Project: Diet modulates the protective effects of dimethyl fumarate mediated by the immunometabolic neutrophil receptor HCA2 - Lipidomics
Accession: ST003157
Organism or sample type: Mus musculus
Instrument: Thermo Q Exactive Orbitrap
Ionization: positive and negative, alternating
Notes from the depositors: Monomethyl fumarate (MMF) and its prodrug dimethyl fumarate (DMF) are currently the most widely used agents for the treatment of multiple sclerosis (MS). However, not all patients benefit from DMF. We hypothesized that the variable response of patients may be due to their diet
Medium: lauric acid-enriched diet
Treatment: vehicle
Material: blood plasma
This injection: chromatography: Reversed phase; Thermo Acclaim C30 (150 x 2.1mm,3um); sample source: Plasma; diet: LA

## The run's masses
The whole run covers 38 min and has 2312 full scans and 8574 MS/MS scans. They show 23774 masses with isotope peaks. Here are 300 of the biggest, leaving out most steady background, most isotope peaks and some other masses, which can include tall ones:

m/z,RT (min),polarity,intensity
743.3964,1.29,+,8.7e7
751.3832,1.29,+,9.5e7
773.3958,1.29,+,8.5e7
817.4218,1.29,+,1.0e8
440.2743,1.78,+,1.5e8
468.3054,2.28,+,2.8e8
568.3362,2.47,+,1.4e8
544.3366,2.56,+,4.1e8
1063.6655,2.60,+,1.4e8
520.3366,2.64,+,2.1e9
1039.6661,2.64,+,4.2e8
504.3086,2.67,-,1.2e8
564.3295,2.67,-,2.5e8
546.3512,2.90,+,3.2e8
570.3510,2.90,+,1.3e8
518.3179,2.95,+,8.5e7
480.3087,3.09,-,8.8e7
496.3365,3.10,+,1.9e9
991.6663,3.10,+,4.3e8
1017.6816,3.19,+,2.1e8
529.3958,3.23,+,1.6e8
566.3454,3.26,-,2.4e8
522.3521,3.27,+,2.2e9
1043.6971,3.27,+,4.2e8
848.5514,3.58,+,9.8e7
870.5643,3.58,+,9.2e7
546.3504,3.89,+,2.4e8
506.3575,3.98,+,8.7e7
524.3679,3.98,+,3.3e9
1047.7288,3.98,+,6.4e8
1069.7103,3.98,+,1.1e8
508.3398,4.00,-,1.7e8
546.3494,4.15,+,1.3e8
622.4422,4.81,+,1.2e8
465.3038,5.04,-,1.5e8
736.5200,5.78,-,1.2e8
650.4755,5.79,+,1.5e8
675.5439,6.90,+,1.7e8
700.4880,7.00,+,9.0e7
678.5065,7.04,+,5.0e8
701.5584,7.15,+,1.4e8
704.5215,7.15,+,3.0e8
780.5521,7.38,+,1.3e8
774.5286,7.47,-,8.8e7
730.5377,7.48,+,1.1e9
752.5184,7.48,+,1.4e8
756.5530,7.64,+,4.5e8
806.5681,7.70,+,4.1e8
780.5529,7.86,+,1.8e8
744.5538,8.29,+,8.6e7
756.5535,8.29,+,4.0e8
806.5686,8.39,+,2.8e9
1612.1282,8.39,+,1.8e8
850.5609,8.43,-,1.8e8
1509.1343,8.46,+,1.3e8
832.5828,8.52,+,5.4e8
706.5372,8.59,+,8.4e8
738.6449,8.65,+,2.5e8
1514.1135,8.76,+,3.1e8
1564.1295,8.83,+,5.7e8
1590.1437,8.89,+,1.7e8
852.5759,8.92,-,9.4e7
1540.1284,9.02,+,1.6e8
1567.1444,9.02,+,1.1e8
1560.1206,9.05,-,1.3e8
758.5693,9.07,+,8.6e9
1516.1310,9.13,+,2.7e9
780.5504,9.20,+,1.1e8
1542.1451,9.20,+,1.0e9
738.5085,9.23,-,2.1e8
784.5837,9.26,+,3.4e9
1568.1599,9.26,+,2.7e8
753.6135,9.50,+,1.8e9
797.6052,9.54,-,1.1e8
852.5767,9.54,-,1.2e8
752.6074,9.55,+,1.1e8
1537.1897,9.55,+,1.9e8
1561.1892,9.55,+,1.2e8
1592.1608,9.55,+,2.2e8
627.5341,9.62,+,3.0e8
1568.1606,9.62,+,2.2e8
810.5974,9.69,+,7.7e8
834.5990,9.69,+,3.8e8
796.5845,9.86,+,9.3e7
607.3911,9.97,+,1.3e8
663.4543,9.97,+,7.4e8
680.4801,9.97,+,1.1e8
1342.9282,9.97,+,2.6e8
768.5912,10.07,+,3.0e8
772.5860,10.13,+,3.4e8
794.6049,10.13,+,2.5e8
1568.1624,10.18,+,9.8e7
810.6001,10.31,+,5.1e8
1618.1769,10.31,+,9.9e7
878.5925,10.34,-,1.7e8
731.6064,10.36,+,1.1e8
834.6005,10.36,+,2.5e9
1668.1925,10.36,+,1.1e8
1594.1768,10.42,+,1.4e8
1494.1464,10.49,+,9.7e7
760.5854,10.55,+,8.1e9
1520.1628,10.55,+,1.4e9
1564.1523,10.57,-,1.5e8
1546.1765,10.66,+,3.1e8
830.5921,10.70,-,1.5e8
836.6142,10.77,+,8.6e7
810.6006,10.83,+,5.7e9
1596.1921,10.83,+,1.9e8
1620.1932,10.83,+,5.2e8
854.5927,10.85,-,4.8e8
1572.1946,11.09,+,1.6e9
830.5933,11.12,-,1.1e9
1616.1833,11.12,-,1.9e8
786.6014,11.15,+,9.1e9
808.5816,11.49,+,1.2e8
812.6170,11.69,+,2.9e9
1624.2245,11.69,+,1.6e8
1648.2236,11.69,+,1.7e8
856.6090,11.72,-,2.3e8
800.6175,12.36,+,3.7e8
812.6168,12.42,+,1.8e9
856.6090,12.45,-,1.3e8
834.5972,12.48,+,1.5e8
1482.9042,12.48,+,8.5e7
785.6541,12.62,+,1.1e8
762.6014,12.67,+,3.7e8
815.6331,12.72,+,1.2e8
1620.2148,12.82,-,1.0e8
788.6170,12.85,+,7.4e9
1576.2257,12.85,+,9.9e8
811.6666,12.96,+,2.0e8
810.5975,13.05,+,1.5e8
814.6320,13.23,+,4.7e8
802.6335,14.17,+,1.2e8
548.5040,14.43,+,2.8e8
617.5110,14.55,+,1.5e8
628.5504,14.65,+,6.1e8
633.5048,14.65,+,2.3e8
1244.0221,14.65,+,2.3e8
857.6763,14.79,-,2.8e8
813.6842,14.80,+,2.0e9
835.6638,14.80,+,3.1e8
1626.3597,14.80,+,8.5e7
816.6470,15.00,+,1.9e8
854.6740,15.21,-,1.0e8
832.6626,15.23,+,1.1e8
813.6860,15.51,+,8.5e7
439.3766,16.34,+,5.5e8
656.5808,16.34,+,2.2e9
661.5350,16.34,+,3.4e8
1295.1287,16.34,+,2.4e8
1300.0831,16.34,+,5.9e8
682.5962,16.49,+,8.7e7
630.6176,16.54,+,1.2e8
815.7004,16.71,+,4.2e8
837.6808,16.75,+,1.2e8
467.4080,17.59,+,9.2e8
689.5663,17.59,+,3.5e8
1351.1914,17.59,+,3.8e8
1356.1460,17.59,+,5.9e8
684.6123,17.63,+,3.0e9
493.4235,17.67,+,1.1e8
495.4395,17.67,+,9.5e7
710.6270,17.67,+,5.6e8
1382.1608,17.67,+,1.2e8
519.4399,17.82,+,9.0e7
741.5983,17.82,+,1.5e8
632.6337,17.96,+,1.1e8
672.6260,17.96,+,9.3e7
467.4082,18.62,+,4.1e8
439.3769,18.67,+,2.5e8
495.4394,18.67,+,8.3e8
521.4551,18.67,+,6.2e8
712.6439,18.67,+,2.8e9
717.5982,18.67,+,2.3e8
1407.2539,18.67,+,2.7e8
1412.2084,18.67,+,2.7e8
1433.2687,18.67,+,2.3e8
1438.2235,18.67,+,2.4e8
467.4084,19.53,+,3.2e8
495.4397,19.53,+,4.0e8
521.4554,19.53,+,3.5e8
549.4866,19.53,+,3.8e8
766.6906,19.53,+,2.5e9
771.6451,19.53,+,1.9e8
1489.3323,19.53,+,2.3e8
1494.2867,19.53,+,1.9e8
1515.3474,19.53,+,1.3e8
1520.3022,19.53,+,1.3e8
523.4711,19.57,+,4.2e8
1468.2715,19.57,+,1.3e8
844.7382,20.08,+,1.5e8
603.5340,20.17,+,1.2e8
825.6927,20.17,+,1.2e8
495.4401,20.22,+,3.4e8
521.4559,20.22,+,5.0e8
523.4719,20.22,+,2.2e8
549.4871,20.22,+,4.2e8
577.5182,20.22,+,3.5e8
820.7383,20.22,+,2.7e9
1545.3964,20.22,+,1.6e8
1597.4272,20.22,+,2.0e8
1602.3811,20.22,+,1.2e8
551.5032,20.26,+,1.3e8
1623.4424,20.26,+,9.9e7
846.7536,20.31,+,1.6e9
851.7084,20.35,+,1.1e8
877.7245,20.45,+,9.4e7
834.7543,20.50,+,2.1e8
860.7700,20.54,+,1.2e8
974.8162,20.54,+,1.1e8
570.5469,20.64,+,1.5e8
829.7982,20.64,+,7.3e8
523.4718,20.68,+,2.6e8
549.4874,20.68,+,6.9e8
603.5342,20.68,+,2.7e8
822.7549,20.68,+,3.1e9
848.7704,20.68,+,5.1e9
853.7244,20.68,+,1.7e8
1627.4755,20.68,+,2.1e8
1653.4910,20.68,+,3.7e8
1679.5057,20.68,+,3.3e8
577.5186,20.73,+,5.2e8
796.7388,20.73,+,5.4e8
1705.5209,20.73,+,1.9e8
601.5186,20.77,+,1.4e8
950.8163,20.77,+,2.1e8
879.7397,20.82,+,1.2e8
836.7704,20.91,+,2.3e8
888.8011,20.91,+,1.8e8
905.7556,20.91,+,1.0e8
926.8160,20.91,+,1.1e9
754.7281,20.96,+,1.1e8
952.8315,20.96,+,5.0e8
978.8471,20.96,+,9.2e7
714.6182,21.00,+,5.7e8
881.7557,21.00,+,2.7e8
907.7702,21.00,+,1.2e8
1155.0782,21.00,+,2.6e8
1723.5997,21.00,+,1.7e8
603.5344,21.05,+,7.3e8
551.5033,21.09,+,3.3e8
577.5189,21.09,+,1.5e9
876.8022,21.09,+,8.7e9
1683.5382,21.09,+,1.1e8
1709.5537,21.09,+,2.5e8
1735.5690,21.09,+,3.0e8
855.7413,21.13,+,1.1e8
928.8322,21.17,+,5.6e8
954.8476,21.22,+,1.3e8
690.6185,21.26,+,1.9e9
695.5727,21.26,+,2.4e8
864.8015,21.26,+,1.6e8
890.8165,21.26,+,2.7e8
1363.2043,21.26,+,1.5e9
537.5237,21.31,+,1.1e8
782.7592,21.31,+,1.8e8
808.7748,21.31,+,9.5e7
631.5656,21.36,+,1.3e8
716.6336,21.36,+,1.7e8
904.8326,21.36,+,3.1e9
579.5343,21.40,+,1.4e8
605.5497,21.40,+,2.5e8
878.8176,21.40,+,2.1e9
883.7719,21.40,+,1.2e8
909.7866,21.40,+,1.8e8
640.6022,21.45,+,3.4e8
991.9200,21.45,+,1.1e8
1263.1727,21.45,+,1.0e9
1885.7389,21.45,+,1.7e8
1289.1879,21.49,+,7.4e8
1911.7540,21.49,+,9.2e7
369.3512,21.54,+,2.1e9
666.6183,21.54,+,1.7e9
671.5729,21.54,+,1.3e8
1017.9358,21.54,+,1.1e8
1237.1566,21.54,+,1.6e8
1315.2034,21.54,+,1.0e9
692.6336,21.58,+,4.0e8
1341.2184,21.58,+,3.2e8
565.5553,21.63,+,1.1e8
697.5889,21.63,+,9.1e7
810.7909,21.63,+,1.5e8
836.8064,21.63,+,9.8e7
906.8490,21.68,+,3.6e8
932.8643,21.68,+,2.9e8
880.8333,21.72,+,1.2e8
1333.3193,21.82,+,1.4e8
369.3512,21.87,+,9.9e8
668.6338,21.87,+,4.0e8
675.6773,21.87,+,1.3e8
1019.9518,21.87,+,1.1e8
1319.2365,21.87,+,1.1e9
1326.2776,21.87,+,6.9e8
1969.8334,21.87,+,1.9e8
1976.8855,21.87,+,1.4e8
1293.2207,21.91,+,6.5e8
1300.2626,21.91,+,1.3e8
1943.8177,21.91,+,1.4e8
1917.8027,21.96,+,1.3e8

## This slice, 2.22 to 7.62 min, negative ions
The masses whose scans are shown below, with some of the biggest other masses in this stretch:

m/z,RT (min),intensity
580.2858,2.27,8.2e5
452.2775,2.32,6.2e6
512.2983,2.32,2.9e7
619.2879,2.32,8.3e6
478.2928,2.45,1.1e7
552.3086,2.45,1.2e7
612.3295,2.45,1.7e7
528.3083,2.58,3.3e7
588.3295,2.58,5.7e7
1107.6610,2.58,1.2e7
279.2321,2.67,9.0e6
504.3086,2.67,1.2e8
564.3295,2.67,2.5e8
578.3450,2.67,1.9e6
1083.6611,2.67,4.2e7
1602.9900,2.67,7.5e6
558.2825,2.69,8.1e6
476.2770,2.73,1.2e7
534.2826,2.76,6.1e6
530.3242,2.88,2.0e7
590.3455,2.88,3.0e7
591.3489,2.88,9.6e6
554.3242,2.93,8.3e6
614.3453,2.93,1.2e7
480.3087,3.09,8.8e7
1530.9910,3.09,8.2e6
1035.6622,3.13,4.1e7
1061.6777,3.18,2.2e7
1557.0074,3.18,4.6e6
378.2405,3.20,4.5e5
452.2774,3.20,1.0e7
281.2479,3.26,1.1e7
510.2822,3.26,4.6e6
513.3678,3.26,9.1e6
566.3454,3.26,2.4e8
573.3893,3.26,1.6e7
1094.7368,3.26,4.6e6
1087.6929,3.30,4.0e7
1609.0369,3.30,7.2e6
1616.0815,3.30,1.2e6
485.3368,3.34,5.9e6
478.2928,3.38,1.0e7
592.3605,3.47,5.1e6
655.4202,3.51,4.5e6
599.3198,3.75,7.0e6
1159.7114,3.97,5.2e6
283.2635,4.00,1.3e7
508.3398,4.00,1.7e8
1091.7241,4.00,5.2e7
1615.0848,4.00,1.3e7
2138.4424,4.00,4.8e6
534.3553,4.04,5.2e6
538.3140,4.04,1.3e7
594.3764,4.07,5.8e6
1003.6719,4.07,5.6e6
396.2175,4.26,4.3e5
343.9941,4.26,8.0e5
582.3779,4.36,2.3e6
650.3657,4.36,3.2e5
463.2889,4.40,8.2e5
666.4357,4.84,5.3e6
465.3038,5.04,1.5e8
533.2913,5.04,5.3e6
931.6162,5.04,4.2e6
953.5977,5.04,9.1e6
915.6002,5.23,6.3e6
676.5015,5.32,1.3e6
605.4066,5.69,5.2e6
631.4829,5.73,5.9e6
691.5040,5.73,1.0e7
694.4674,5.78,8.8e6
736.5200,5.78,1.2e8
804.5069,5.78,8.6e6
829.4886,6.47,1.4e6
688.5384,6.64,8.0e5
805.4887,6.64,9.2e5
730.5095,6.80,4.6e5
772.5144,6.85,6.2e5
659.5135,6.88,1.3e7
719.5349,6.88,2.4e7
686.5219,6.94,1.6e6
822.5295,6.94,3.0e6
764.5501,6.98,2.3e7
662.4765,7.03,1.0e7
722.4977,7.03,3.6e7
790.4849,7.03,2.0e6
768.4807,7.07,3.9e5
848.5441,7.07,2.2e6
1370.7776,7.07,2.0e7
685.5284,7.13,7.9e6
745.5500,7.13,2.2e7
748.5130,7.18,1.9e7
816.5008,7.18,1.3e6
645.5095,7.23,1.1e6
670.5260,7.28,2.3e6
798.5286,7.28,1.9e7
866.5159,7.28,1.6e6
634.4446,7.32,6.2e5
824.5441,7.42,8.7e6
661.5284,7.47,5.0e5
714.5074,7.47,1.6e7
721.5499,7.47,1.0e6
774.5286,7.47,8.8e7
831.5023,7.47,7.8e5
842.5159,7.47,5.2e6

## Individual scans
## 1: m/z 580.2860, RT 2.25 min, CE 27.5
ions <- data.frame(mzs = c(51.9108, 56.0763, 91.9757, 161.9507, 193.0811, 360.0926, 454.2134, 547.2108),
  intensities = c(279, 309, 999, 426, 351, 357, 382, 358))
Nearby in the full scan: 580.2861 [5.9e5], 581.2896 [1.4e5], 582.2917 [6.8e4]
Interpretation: Ion formula probably C24H48NNaO11P-. Another ion of the same compound would help confirm this. (p = 0.74)

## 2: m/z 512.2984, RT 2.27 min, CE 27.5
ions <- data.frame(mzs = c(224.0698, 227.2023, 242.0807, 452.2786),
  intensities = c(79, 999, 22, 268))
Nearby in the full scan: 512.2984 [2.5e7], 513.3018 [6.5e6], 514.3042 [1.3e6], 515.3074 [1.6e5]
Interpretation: [M+HCOO]- of LPC 14:0, C22H46NO7P (rule-based lipid annotation). The spectrum gives chain length, not branching or attachment site.
Assigned peaks:
m/z 452.2786 C21H43NO7P- (loss of C2H4O2)
m/z 227.2023 C14H27O2-
m/z 224.0698 C7H15NO5P-

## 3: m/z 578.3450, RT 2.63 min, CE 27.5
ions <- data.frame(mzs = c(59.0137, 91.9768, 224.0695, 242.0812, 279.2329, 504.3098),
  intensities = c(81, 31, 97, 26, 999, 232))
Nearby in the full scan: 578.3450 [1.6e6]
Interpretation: Likely the lipid LPC 18:2 (C26H50NO7P, [M+CH3COO]-). (p = 0.86).
Assigned peaks:
m/z 504.3098 C25H47NO7P- (loss of C3H6O2)
m/z 279.2329 C18H31O2-
m/z 224.0695 C7H15NO5P-
m/z 59.0137 C2H3O2-

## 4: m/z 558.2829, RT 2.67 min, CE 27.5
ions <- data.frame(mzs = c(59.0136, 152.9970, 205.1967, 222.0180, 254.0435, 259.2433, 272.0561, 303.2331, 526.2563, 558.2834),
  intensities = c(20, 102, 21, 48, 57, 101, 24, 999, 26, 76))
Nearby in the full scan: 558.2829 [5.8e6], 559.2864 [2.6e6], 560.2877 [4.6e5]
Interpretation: Ion C27H45NO9P-, likely [M-H]- of C27H46NO9P; structure open. (p = 0.72). Class: Glycerophospholipids.
Possible structures for C27H46NO9P [M-H]- (probability):
CCCCCC=CCC=CCC=CCC=CCCCC(=O)OCC(O)COP(=O)(O)OCC(N)C(=O)OC (in silico) 0.08
CCCCCC=CCC=CCC=CCC=CCCCC(=O)OC(CO)COP(=O)(O)OCC(N)C(=O)OC (in silico) 0.07
not listed 0.85
Assigned peaks:
m/z 558.2834 C27H45NO9P- (precursor)
m/z 303.2331 C20H31O2-
m/z 259.2433 C19H31-
m/z 254.0435 C7H13NO7P-
m/z 222.0180 C6H9NO6P-
m/z 152.9970 C3H6O5P-

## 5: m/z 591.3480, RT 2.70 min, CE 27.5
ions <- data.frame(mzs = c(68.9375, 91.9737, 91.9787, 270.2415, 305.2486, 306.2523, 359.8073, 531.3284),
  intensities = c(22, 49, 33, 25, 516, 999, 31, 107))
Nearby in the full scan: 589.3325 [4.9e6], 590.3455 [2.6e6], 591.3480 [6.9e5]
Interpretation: Composition C29H53NO9P-; not identified further. The selected precursor is its M+1 isotope peak.

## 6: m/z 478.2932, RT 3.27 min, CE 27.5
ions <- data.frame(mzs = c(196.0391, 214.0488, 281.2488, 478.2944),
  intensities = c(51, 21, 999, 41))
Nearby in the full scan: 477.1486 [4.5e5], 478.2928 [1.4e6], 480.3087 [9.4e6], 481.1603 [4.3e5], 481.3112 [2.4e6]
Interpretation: Tentatively the lipid LPE 18:1 (C23H46NO7P, [M-H]-). (p = 0.56).
Assigned peaks:
m/z 478.2944 C23H45NO7P- (precursor)
m/z 281.2488 C18H33O2-
m/z 196.0391 C5H11NO5P-

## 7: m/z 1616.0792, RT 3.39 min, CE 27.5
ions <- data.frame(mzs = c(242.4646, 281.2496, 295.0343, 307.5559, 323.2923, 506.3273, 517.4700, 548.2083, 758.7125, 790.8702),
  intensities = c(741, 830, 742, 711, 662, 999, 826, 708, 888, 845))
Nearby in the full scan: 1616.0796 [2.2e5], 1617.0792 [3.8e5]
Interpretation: Ion formula probably C91H157O19P2-. Some main peaks are unassigned, so the spectrum may be mixed.

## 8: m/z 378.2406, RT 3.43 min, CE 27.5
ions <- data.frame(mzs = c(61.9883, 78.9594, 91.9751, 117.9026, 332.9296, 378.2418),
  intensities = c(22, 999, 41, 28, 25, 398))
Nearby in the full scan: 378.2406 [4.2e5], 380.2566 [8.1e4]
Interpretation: Likely the lipid SPBP 18:1;O2 (C18H38NO5P, [M-H]-). (p = 0.71).
Assigned peaks:
m/z 378.2418 C18H37NO5P- (precursor)
m/z 78.9594 O3P-

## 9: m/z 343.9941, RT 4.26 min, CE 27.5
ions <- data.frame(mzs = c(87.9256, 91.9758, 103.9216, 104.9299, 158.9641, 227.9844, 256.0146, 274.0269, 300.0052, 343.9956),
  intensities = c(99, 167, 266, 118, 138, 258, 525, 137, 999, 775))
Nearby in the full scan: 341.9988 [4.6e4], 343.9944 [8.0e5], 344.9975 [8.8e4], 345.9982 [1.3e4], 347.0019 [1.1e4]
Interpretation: Mass differences fit CO2 to 300.0052. Formula candidates: C8H12NO10P2-, score 0.56. Top candidate: [M-H]- of C8H13NO10P2. Under C8H12NO10P2-: assigned product ions: 300.0052 C7H12NO8P2-, 256.0146 C6H12NO6P2-, 227.9844 C4H8NO6P2-.

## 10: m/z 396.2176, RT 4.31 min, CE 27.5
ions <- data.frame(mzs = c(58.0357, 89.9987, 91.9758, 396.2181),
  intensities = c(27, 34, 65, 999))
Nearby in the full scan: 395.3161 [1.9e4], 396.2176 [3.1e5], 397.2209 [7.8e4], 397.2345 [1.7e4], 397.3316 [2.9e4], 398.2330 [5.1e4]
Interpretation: Ion formula probably C24H30NO4-.

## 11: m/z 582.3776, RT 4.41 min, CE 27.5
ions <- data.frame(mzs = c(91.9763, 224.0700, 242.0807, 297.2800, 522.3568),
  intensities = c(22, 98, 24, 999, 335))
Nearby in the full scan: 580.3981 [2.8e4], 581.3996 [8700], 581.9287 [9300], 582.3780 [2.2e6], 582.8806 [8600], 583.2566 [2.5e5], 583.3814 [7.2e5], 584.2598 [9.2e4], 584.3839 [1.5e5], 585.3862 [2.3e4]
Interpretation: Level 3: LPC 19:0 | C27H56NO7P | [M+HCOO]-.
Assigned peaks:
m/z 522.3568 C26H53NO7P- (loss of C2H4O2)
m/z 297.2800 C19H37O2-
m/z 224.0700 C7H15NO5P-

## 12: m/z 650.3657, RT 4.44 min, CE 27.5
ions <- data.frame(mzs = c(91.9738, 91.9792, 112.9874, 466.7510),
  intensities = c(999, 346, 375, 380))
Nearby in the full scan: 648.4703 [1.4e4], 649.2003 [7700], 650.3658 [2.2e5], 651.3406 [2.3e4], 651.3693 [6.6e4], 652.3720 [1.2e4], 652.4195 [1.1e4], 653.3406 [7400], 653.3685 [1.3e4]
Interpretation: Elutes with scan 11, and together they fit one molecule, C27H56NO7P, as [M+HCOO]- there and [M+HCOO+HCOONa]- here. So this ion is probably C29H58NNaO11P-.

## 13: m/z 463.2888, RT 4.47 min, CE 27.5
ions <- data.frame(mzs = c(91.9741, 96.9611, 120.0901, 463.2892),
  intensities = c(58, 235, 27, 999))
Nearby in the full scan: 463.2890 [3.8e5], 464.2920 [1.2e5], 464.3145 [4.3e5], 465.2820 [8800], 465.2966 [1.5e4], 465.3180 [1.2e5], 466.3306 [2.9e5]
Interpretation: Ion C27H43O4S-, likely [M-H]- of C27H44O4S; structure open. (p = 0.83). Class: Steroids and steroid derivatives.
Possible structures for C27H44O4S [M-H]- (probability):
cholesta-5,7-dien-3beta-ol 3-sulfate, CC(C)CCCC(C)C1CCC2C3=CC=C4CC(OS(=O)(=O)O)CCC4(C)C3CCC21C 0.27
Vitamin D3 sulfoconjugate, C=C1CCC(OS(=O)(=O)O)CC1=CC=C1CCCC2(C)C1CCC2C(C)CCCC(C)C 0.14
CC(C)CCCC(C)C1CCC2C3=C(CCC21C)C1(C)CCC(OS(=O)(=O)O)CC1C=C3 0.05
CC(C)=CCCC(C)C1CCC2C3CC=C4CC(OS(=O)(=O)O)CCC4(C)C3CCC12C 0.05
CC(C)CC=CC(C)C1CCC2C3CC=C4CC(OS(=O)(=O)O)CCC4(C)C3CCC12C 0.04
not listed 0.45
Assigned peaks:
m/z 463.2892 C27H43O4S- (precursor)
m/z 96.9611 HO4S-

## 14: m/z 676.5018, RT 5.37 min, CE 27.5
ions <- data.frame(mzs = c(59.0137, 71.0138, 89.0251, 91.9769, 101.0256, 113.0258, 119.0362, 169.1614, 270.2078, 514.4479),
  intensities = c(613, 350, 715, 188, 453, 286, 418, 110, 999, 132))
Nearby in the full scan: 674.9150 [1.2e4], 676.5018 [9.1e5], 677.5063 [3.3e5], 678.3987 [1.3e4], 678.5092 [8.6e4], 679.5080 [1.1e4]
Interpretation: Tentatively the lipid HexCer 30:0;O4 (C36H71NO10, [M-H]-). (p = 0.65).
Assigned peaks:
m/z 514.4479 C30H60NO5-
m/z 270.2078 C15H28NO3-
m/z 169.1614 C11H21O-
m/z 119.0362 C4H7O4-
m/z 113.0258 C5H5O3-
m/z 101.0256 C4H5O3-
m/z 89.0251 C3H5O3-
m/z 71.0138 C3H3O2-
m/z 59.0137 C2H3O2-

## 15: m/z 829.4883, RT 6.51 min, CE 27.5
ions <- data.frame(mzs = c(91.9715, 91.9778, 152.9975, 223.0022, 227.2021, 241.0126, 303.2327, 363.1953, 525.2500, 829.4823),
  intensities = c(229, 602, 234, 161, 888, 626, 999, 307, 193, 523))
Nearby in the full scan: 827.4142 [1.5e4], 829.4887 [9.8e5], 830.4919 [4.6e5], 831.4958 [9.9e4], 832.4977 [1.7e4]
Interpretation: PI 14:0_20:4, C43H75O13P, [M-H]-; phosphatidylinositol by its class-specific fragments. Double-bond positions are not determined.
Assigned peaks:
m/z 829.4823 C43H74O13P- (precursor)
m/z 525.2500 C23H42O11P-
m/z 303.2327 C20H31O2-
m/z 241.0126 C6H10O8P-
m/z 227.2021 C14H27O2-
m/z 223.0022 C6H8O7P-
m/z 152.9975 C3H6O5P-

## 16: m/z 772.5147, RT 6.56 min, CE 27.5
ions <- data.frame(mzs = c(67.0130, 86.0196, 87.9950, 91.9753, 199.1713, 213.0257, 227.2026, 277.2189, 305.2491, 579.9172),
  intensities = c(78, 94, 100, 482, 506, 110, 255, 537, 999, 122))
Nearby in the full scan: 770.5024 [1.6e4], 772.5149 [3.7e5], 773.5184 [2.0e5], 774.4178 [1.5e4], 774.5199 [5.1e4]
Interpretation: Ion C41H75NO10P-, likely [M+HCOO]- of C40H74NO8P; structure open. (p = 0.89). Class: Glycerophospholipids.
Assigned peaks:
m/z 305.2491 C20H33O2-
m/z 277.2189 C18H29O2-
m/z 227.2026 C14H27O2-
m/z 199.1713 C12H23O2-

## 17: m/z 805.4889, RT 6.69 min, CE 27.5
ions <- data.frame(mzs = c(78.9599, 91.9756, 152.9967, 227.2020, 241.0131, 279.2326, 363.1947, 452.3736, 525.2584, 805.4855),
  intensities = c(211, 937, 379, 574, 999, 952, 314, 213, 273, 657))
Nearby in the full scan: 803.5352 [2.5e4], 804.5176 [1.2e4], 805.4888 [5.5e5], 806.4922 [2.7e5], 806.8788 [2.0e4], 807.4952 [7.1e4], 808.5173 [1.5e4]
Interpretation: [M-H]- of PI 14:0_18:2, C41H75O13P (rule-based lipid annotation). Double-bond positions are not determined.
Assigned peaks:
m/z 805.4855 C41H74O13P- (precursor)
m/z 279.2326 C18H31O2-
m/z 227.2020 C14H27O2-
m/z 152.9967 C3H6O5P-
m/z 78.9599 O3P-

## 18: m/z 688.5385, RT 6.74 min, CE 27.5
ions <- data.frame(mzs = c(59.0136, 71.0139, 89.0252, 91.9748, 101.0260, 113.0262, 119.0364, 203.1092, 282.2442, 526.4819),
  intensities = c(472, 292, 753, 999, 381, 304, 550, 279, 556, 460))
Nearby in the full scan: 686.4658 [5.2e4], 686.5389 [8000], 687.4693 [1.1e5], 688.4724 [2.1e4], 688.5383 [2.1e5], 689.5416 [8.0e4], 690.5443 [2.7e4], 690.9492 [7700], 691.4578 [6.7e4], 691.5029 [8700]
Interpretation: Ion C38H74NO9-, likely [M-H]- of C38H75NO9; structure open. (p = 0.90).
Assigned peaks:
m/z 526.4819 C32H64NO4-
m/z 282.2442 C17H32NO2-
m/z 203.1092 C13H15O2-
m/z 119.0364 C4H7O4-
m/z 101.0260 C4H5O3-
m/z 89.0252 C3H5O3-
m/z 71.0139 C3H3O2-
m/z 59.0136 C2H3O2-

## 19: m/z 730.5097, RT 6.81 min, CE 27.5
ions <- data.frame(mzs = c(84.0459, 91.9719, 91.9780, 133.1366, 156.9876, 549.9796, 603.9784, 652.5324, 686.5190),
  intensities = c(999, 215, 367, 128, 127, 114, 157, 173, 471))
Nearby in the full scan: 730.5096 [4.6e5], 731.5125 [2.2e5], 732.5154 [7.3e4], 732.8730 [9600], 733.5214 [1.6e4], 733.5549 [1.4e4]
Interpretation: Mass differences fit CO2 to 686.5190. Small ions: 84.0459 C4H6NO-.

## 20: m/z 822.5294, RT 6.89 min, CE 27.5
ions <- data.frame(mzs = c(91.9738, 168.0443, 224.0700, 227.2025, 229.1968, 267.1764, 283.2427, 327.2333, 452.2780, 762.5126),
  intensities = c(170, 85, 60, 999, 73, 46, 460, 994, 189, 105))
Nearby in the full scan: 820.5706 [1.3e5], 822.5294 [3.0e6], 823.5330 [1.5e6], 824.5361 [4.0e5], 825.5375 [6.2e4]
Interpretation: phosphatidylcholine; PC 14:0_22:6; C44H76NO8P; [M+HCOO]-.
Assigned peaks:
m/z 762.5126 C43H73NO8P- (loss of C2H4O2)
m/z 452.2780 C21H43NO7P-
m/z 283.2427 C21H31-
m/z 267.1764 C19H23O-
m/z 229.1968 C17H25-
m/z 227.2025 C14H27O2-
m/z 224.0700 C7H15NO5P-
m/z 168.0443 C4H11NO4P-

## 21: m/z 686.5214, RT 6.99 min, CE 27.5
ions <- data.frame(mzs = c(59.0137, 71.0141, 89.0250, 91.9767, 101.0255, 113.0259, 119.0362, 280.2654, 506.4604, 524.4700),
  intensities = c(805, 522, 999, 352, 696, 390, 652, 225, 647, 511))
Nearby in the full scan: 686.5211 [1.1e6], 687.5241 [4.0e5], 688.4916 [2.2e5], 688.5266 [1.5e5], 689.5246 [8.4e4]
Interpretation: [M-H]- of HexCer 32:1;O3, C38H73NO9. (p = 0.92).
Assigned peaks:
m/z 524.4700 C32H62NO4-
m/z 506.4604 C32H60NO3-
m/z 280.2654 C18H34NO-
m/z 119.0362 C4H7O4-
m/z 113.0259 C5H5O3-
m/z 101.0255 C4H5O3-
m/z 89.0250 C3H5O3-
m/z 71.0141 C3H3O2-
m/z 59.0137 C2H3O2-

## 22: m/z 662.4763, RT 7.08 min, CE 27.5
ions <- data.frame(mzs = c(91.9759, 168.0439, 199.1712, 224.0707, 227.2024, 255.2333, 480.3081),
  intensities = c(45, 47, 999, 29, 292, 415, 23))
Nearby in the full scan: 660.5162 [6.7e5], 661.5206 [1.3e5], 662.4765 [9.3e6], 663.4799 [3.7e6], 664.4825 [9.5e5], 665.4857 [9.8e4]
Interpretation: Composition C35H69NO8P-; not identified further. (p = 0.99). Class: Glycerophospholipids.
Assigned peaks:
m/z 255.2333 C16H31O2-
m/z 227.2024 C14H27O2-
m/z 199.1712 C12H23O2-
m/z 168.0439 C4H11NO4P-

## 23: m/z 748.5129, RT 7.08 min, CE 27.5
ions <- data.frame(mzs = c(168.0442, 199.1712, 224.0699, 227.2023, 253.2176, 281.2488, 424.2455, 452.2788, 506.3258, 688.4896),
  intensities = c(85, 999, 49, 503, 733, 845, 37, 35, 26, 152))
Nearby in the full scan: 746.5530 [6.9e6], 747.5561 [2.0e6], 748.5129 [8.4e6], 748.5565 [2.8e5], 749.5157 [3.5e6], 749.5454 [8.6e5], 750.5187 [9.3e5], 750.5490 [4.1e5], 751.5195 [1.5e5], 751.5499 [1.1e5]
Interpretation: [M+HCOO]- of PC 30:1, C38H74NO8P (rule-based lipid annotation).
Assigned peaks:
m/z 688.4896 C37H71NO8P- (loss of C2H4O2)
m/z 281.2488 C18H33O2-
m/z 253.2176 C16H29O2-
m/z 227.2023 C14H27O2-
m/z 224.0699 C7H15NO5P-
m/z 199.1712 C12H23O2-
m/z 168.0442 C4H11NO4P-

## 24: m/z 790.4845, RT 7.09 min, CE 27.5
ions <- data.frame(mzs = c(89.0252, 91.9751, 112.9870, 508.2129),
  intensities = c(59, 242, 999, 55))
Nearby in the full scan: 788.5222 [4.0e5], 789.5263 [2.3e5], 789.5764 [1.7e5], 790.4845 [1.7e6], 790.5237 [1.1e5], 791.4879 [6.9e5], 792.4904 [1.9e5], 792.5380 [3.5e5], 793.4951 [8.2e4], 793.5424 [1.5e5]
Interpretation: Composition C38H74NNaO12P-; not identified further. Another ion of the same compound would help confirm this. (p = 0.96).
Assigned peaks:
m/z 112.9870 C2H2NaO4-
m/z 89.0252 C3H5O3-

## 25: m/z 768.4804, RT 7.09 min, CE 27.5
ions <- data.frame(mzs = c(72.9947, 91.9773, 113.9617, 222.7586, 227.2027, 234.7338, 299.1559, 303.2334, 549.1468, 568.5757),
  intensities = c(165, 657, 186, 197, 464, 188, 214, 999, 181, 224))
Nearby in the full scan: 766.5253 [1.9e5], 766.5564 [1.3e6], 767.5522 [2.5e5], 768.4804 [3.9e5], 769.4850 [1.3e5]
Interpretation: Ion formula probably C41H71NO10P-.
Assigned peaks:
m/z 303.2334 C20H31O2-
m/z 227.2027 C14H27O2-
m/z 72.9947 C2HO3-

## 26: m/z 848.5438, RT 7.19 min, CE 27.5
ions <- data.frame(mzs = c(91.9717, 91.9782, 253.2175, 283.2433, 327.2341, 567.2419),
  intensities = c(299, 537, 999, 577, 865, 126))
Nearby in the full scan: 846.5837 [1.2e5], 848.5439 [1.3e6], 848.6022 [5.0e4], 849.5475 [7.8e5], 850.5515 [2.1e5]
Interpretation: Ion C47H79NO10P-, likely [M+HCOO]- of C46H78NO8P; structure open. (p = 0.99). Class: Glycerophospholipids.
Assigned peaks:
m/z 567.2419 C28H40O10P-
m/z 283.2433 C21H31-
m/z 253.2175 C16H29O2-

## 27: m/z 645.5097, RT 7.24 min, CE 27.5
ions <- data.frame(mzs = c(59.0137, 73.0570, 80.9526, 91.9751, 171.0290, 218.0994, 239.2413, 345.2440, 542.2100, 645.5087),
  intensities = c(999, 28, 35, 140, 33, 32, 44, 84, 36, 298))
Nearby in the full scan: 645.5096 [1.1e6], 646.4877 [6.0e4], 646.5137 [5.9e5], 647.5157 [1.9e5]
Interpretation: Ion formula probably C40H69O6-. (p = 0.81).
Assigned peaks:
m/z 645.5087 C40H69O6- (precursor)
m/z 345.2440 C22H33O3-
m/z 59.0137 C2H3O2-

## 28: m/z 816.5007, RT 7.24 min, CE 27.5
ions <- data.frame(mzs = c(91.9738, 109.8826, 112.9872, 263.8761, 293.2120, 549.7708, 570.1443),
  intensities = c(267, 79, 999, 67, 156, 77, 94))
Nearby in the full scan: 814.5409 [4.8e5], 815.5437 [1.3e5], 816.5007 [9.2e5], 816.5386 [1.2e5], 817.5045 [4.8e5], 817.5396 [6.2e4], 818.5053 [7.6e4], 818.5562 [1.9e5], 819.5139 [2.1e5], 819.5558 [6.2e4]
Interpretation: Elutes with scan 23, and the two masses fit one molecule, C38H74NO8P, as [M+HCOO]- there and [M+HCOO+HCOONa]- here. So this ion is probably C40H76NNaO12P-.

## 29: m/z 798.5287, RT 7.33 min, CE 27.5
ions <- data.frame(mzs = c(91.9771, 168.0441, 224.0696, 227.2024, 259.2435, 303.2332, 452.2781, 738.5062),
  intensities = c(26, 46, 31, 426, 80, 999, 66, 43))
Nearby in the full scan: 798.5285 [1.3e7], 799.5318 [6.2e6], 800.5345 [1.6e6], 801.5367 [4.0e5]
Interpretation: Level 3: PC 14:0_20:4 | C42H76NO8P | [M+HCOO]-.
Assigned peaks:
m/z 738.5062 C41H73NO8P- (loss of C2H4O2)
m/z 452.2781 C21H43NO7P-
m/z 303.2332 C20H31O2-
m/z 259.2435 C19H31-
m/z 227.2024 C14H27O2-
m/z 168.0441 C4H11NO4P-

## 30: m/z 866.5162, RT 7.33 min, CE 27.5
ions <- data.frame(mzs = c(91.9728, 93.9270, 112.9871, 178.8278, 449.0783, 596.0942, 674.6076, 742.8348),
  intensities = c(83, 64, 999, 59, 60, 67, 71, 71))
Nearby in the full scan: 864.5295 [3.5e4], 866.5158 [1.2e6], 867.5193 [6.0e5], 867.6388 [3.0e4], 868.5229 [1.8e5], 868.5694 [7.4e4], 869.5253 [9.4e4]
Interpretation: Elutes with scan 29, and together they fit one molecule, C42H76NO8P, as [M+HCOO]- there and [M+HCOO+HCOONa]- here. So this ion is probably C44H78NNaO12P-.

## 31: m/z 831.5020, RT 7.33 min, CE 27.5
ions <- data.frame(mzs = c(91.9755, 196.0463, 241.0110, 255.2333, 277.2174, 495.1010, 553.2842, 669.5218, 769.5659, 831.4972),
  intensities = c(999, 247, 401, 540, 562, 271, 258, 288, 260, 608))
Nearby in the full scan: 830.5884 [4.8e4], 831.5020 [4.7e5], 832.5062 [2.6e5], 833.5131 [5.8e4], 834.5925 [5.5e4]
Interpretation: [M-H]- of PI 16:0_18:3, C43H77O13P (rule-based lipid annotation).
Assigned peaks:
m/z 831.4972 C43H76O13P- (precursor)
m/z 277.2174 C18H29O2-
m/z 255.2333 C16H31O2-
m/z 241.0110 C6H10O8P-

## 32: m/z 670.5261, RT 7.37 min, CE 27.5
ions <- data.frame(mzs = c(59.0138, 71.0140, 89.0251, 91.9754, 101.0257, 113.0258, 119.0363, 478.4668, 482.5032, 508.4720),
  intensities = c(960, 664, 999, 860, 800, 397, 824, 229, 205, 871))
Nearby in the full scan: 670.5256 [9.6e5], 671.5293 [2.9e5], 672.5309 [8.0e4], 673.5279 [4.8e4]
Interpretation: [M-H]- of HexCer 32:1;O2, C38H73NO8. (p = 0.95).
Assigned peaks:
m/z 508.4720 C32H62NO3-
m/z 478.4668 C31H60NO2-
m/z 119.0363 C4H7O4-
m/z 113.0258 C5H5O3-
m/z 101.0257 C4H5O3-
m/z 89.0251 C3H5O3-
m/z 71.0140 C3H3O2-
m/z 59.0138 C2H3O2-

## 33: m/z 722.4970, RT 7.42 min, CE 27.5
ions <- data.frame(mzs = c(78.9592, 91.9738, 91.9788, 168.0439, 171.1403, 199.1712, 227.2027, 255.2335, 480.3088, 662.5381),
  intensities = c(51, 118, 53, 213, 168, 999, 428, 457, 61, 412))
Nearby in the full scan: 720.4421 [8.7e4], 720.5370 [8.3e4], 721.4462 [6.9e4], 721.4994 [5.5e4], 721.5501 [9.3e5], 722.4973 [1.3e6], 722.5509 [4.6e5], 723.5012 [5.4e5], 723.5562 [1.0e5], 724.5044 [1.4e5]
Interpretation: Ion C37H73NO10P-, likely [M+HCOO]- of C36H72NO8P; structure open. (p = 0.92). Class: Glycerophospholipids.
Assigned peaks:
m/z 480.3088 C23H47NO7P-
m/z 255.2335 C16H31O2-
m/z 227.2027 C14H27O2-
m/z 199.1712 C12H23O2-
m/z 171.1403 C10H19O2-
m/z 168.0439 C4H11NO4P-
m/z 78.9592 O3P-

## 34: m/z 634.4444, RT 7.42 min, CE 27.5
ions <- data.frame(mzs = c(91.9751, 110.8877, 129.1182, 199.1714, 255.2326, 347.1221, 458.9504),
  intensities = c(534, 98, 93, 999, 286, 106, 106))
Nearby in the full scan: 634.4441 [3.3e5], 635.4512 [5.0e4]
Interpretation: Ion C33H65NO8P-, likely [M-H]- of C33H66NO8P; structure open. (p = 0.72). Class: Glycerophospholipids.
Assigned peaks:
m/z 255.2326 C16H31O2-
m/z 199.1714 C12H23O2-

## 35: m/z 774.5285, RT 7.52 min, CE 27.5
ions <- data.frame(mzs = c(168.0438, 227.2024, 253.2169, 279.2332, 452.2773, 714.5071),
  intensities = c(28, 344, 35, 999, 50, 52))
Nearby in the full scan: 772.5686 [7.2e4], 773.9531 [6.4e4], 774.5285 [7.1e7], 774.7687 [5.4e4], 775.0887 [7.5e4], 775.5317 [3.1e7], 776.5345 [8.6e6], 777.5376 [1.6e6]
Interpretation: Fragments are those of a phosphatidylcholine. Mass fits PC 14:0_18:2, C40H76NO8P, as [M+HCOO]-.
Assigned peaks:
m/z 714.5071 C39H73NO8P- (loss of C2H4O2)
m/z 452.2773 C21H43NO7P-
m/z 279.2332 C18H31O2-
m/z 227.2024 C14H27O2-

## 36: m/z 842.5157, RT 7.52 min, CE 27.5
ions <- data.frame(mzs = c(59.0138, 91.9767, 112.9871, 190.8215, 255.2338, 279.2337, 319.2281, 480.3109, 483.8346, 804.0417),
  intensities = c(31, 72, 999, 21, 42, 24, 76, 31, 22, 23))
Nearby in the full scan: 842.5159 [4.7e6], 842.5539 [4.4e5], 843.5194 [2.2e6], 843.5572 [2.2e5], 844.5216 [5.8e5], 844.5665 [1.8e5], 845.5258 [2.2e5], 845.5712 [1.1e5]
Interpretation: Comes out with scan 35, and together they fit one molecule, C40H76NO8P, as [M+HCOO]- there and [M+HCOO+HCOONa]- here. So this ion is probably C42H78NNaO12P-.
Assigned peaks:
m/z 255.2338 C16H31O2-

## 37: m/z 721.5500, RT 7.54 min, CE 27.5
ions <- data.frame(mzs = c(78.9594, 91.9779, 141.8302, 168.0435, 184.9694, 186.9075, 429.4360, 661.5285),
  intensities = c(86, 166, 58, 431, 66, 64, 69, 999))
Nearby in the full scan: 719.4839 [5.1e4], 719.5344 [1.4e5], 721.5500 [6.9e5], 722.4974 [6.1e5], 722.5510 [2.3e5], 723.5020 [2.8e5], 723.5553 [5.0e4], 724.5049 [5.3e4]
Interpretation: Lipid: SM 32:0;O2 (C37H77N2O6P, [M+HCOO]-). Only the total of carbons and double bonds is known.
Assigned peaks:
m/z 661.5285 C36H74N2O6P- (loss of C2H4O2)
m/z 168.0435 C4H11NO4P-
m/z 78.9594 O3P-

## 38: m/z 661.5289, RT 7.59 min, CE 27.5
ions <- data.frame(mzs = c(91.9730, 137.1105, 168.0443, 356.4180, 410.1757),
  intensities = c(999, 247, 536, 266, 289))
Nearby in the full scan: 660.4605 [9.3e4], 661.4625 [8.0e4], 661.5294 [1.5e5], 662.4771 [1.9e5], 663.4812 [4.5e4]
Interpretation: Appears at about the same time as scan 37, which has this ion among its fragments, so it may be a piece formed before the scan. Without that clue: Composition C36H74N2O6P-; not identified further. Another ion of the same compound would help confirm this. Some main peaks are unassigned, so the spectrum may be mixed.

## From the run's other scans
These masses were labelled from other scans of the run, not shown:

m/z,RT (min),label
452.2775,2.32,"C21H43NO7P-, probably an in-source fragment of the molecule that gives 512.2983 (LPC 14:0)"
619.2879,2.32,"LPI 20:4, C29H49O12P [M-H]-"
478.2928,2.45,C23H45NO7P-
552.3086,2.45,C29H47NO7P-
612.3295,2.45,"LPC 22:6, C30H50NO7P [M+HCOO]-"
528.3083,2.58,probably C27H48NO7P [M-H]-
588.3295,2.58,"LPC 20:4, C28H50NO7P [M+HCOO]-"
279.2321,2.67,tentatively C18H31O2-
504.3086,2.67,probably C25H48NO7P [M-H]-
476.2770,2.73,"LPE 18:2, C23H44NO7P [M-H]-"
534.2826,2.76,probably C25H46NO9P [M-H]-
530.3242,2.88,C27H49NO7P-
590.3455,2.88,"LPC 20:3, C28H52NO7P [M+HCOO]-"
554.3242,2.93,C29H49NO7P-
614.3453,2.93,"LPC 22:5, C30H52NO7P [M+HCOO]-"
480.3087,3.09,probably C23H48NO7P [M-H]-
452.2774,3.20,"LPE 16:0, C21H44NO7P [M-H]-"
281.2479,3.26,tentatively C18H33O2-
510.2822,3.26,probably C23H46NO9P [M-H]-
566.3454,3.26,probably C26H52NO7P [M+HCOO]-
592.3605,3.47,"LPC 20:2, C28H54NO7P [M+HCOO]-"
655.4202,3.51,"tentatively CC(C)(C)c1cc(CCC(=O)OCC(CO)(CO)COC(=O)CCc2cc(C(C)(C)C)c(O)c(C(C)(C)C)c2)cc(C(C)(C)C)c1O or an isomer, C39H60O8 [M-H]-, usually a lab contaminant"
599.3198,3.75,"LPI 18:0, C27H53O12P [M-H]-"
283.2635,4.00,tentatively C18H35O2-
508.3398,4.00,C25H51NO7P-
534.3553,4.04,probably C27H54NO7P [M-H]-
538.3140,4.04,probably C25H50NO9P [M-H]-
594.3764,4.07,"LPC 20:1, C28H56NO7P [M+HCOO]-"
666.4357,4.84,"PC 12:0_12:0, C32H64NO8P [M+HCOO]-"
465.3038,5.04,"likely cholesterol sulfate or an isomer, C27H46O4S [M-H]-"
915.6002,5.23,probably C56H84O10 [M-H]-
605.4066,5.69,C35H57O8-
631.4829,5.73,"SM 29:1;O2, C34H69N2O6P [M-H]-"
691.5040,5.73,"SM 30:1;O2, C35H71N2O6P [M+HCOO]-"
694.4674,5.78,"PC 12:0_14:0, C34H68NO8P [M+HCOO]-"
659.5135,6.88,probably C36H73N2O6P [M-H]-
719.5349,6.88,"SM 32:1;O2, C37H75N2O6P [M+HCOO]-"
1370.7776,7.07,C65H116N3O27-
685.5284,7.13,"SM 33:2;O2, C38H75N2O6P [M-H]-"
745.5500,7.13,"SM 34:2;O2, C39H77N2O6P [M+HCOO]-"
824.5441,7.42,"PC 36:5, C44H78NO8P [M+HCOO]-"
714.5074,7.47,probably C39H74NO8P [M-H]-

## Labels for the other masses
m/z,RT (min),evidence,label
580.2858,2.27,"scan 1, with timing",probably [M+HCOO+HCOONa]- of the molecule that gives 512.2983 (LPC 14:0)
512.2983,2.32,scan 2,"LPC 14:0, C22H46NO7P [M+HCOO]-"
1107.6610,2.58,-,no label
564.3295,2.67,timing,probably [M+HCOO]- of the molecule that gives 578.3450 (likely LPC 18:2)
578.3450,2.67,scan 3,"likely LPC 18:2, C26H50NO7P [M+CH3COO]-"
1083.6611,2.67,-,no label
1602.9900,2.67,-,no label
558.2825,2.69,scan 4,probably C27H46NO9P [M-H]-
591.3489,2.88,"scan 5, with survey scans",probably an isotope peak of 590.3455
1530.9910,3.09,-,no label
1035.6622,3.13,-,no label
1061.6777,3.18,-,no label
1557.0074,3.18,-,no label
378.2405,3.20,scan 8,"likely SPBP 18:1;O2, C18H38NO5P [M-H]-"
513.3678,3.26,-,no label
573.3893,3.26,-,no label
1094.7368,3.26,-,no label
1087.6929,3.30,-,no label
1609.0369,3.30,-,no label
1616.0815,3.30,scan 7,tentatively C91H157O19P2- (the spectrum may be mixed)
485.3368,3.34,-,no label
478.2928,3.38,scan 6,"tentatively LPE 18:1, C23H46NO7P [M-H]-"
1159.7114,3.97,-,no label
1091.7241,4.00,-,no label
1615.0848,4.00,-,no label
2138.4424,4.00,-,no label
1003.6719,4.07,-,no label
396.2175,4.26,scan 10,tentatively C24H30NO4-
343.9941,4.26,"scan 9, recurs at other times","no label (perhaps background, or a peak's tail)"
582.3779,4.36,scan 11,"LPC 19:0, C27H56NO7P [M+HCOO]-"
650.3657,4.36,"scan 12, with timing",probably [M+HCOO+HCOONa]- of the molecule that gives 582.3779 (LPC 19:0)
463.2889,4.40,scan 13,probably C27H44O4S [M-H]-
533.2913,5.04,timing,probably [M-H+HCOONa]- of the molecule that gives 465.3038 (likely cholesterol sulfate or an isomer)
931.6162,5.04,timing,probably [2M-H]- of the molecule that gives 465.3038 (likely cholesterol sulfate or an isomer)
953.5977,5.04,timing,probably [2M+Na-2H]- of the molecule that gives 465.3038 (likely cholesterol sulfate or an isomer)
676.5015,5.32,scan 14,"tentatively HexCer 30:0;O4, C36H71NO10 [M-H]-"
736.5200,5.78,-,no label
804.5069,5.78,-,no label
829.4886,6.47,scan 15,"PI 14:0_20:4, C43H75O13P [M-H]-"
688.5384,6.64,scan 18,probably C38H75NO9 [M-H]-
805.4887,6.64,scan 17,"PI 14:0_18:2, C41H75O13P [M-H]-"
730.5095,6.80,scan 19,no label
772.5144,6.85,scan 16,probably C40H74NO8P [M+HCOO]-
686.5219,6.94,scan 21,"HexCer 32:1;O3, C38H73NO9 [M-H]-"
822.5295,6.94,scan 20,"PC 14:0_22:6, C44H76NO8P [M+HCOO]-"
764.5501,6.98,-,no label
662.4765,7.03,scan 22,C35H69NO8P-
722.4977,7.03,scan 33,probably C36H72NO8P [M+HCOO]-
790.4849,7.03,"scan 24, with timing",probably [M+HCOO+HCOONa]- of the molecule that gives 722.4977 (C36H72NO8P)
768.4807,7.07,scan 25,tentatively C41H71NO10P-
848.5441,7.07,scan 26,probably C46H78NO8P [M+HCOO]-
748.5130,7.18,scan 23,"PC 30:1, C38H74NO8P [M+HCOO]-"
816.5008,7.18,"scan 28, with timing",probably [M+HCOO+HCOONa]- of the molecule that gives 748.5130 (PC 30:1)
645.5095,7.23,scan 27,tentatively C40H69O6-
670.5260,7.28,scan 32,"HexCer 32:1;O2, C38H73NO8 [M-H]-"
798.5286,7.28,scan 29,"PC 14:0_20:4, C42H76NO8P [M+HCOO]-"
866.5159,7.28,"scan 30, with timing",probably [M+HCOO+HCOONa]- of the molecule that gives 798.5286 (PC 14:0_20:4)
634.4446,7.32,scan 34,probably C33H66NO8P [M-H]-
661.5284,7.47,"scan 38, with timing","C36H74N2O6P-, probably an in-source fragment of the molecule that gives 721.5499 (SM 32:0;O2)"
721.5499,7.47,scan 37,"SM 32:0;O2, C37H77N2O6P [M+HCOO]-"
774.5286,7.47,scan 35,"PC 14:0_18:2, C40H76NO8P [M+HCOO]-"
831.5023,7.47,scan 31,"PI 16:0_18:3, C43H77O13P [M-H]-"
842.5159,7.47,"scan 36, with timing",probably [M+HCOO+HCOONa]- of the molecule that gives 774.5286 (PC 14:0_18:2)

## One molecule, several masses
- At 2.32 min, 3 masses probably come from one molecule, LPC 14:0 (C22H46NO7P): 512.2983 [M+HCOO]-, 580.2858 [M+HCOO+HCOONa]- and 452.2775 fragment.
- At 2.67 min, 2 masses probably come from one molecule, likely LPC 18:2 (C26H50NO7P): 578.3450 [M+CH3COO]- and 564.3295 [M+HCOO]-.
- At 4.36 min, 2 masses probably come from one molecule, LPC 19:0 (C27H56NO7P): 582.3779 [M+HCOO]- and 650.3657 [M+HCOO+HCOONa]-.
- At 5.04 min, 4 masses probably come from one molecule, likely cholesterol sulfate or an isomer (C27H46O4S): 465.3038 [M-H]-, 533.2913 [M-H+HCOONa]-, 931.6162 [2M-H]- and 953.5977 [2M+Na-2H]-.
- At 7.03 min, 2 masses probably come from one molecule, C36H72NO8P: 722.4977 [M+HCOO]- and 790.4849 [M+HCOO+HCOONa]-.
- At 7.18 min, 2 masses probably come from one molecule, PC 30:1 (C38H74NO8P): 748.5130 [M+HCOO]- and 816.5008 [M+HCOO+HCOONa]-.
- At 7.28 min, 2 masses probably come from one molecule, PC 14:0_20:4 (C42H76NO8P): 798.5286 [M+HCOO]- and 866.5159 [M+HCOO+HCOONa]-.
- At 7.47 min, 2 masses probably come from one molecule, PC 14:0_18:2 (C40H76NO8P): 774.5286 [M+HCOO]- and 842.5159 [M+HCOO+HCOONa]-.
- At 7.47 min, 2 masses probably come from one molecule, SM 32:0;O2 (C37H77N2O6P): 721.5499 [M+HCOO]- and 661.5284 fragment.